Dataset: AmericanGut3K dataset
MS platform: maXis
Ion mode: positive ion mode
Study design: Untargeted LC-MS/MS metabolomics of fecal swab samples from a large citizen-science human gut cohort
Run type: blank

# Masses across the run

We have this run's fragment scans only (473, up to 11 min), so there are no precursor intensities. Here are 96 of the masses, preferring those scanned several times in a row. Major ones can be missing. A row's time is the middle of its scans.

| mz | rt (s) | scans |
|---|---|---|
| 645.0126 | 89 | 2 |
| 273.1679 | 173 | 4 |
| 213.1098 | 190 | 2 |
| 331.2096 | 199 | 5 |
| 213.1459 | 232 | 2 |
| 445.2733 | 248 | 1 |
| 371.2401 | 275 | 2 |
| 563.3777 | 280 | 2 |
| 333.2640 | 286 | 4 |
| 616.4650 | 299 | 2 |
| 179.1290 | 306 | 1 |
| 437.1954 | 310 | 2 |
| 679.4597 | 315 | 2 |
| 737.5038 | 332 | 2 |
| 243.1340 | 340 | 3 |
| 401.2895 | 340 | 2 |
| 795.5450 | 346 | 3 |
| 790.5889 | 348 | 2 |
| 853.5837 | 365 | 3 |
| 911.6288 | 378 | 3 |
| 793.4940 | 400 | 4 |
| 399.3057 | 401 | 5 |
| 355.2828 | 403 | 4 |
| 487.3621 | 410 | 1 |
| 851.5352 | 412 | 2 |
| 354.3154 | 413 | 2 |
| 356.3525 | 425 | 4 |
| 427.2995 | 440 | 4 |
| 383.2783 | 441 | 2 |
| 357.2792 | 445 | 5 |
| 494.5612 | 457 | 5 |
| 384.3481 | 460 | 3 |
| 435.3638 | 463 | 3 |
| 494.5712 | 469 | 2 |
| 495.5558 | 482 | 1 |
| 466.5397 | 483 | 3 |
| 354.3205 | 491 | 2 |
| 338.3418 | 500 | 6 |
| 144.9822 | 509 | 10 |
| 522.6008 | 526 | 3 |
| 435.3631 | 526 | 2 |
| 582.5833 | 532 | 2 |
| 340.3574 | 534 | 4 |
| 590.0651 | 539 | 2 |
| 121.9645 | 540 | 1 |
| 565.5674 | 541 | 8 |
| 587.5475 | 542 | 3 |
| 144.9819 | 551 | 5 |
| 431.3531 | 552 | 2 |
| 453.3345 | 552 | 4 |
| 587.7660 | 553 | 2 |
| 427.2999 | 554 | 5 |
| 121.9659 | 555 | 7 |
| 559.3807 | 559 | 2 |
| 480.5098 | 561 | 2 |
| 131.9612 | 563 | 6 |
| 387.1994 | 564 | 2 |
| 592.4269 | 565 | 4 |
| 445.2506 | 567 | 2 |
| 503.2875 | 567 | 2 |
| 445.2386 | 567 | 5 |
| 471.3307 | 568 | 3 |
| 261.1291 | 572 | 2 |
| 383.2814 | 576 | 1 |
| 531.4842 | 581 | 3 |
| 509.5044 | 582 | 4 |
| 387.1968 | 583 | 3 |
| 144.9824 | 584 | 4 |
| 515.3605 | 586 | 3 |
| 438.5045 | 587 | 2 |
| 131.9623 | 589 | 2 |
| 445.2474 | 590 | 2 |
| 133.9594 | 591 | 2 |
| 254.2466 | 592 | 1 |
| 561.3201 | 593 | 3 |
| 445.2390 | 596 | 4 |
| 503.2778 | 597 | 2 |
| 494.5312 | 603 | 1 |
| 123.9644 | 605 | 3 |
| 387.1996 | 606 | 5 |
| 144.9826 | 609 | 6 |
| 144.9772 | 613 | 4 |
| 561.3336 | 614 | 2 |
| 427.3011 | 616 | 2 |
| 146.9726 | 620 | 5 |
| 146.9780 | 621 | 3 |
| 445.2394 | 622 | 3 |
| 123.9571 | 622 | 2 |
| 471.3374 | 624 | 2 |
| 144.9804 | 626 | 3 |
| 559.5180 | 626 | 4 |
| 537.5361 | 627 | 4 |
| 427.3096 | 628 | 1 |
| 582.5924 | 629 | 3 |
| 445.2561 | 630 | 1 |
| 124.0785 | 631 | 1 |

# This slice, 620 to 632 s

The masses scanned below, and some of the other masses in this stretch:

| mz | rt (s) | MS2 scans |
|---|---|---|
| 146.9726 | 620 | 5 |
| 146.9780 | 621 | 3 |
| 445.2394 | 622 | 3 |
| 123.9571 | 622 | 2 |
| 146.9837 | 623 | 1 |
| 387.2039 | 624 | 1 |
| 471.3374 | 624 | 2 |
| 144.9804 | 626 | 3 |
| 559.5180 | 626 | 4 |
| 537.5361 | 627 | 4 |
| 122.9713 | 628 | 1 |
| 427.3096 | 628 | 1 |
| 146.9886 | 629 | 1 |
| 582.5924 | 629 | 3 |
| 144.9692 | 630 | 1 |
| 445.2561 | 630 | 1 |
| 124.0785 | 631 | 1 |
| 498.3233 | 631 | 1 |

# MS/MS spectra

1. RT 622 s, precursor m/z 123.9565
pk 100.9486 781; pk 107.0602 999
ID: Likely inorganic or metal-containing ion. A better scan would help confirm this.

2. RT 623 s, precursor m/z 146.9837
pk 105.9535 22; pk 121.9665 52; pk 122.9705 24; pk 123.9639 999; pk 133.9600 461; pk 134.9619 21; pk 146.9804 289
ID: Likely inorganic or metal-containing ion.

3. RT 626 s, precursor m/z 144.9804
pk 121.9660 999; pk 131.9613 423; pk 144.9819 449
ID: Likely inorganic or metal-containing ion.

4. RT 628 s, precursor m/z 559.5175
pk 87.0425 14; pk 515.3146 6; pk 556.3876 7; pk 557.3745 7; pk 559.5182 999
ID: Ion formula probably C34H68N2NaO2+. Another ion of the same compound would help confirm this.

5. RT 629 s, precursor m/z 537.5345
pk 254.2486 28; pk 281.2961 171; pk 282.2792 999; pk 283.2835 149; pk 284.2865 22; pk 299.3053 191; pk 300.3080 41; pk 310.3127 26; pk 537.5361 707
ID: [M+H]+ of C34H68N2O2; a weak lead is N-[2-(hexadecanoylamino)ethyl]hexadecanamide, CCCCCCCCCCCCCCCC(=O)NCCNC(=O)CCCCCCCCCCCCCCC or something close to it.
Fragment ions:
  281.2961 C18H37N2+
  282.2792 C18H36NO+
  299.3053 C18H39N2O+
  537.5361 C34H69N2O2+ (precursor)

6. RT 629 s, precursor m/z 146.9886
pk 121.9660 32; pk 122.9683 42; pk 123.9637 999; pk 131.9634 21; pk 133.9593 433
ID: Likely inorganic or metal-containing ion.

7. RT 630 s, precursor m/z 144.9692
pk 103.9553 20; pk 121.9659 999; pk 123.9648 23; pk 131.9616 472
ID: Likely inorganic or metal-containing ion.

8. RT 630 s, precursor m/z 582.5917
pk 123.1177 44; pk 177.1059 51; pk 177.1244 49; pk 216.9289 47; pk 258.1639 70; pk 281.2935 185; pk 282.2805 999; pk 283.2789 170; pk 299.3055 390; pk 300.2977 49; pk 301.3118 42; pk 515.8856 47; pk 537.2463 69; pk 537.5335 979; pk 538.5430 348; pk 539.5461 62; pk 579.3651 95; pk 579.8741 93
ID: Ion formula probably C36H76N3O2+.
Fragment ions:
  281.2935 C18H37N2+
  299.3055 C18H39N2O+
  537.5335 C34H69N2O2+ (C2H7N lost)

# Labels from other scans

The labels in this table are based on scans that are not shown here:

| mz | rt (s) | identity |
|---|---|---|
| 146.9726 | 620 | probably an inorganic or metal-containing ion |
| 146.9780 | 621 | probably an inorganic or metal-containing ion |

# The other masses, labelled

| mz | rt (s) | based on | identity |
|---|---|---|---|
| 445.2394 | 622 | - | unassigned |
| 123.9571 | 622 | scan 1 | probably an inorganic or metal-containing ion |
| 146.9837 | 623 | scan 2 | probably an inorganic or metal-containing ion |
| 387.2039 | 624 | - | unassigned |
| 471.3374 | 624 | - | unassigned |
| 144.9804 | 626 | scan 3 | probably an inorganic or metal-containing ion |
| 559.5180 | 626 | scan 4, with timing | probably [M+Na]+ of the molecule that gives 537.5361 (tentatively N-[2-(hexadecanoylamino)ethyl]hexadecanamide or an isomer), usually a lab contaminant |
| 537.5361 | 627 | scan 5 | tentatively N-[2-(hexadecanoylamino)ethyl]hexadecanamide or an isomer, C34H68N2O2 [M+H]+, usually a lab contaminant |
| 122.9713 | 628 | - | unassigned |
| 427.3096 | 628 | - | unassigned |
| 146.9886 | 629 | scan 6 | probably an inorganic or metal-containing ion |
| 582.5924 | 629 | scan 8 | tentatively C36H76N3O2+ |
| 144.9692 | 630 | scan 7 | probably an inorganic or metal-containing ion |
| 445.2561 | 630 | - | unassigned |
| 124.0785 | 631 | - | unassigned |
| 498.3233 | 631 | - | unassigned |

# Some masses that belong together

- At 627 s, 2 masses probably come from one molecule, tentatively N-[2-(hexadecanoylamino)ethyl]hexadecanamide or an isomer (C34H68N2O2), usually a lab contaminant: 537.5361 [M+H]+ and 559.5180 [M+Na]+.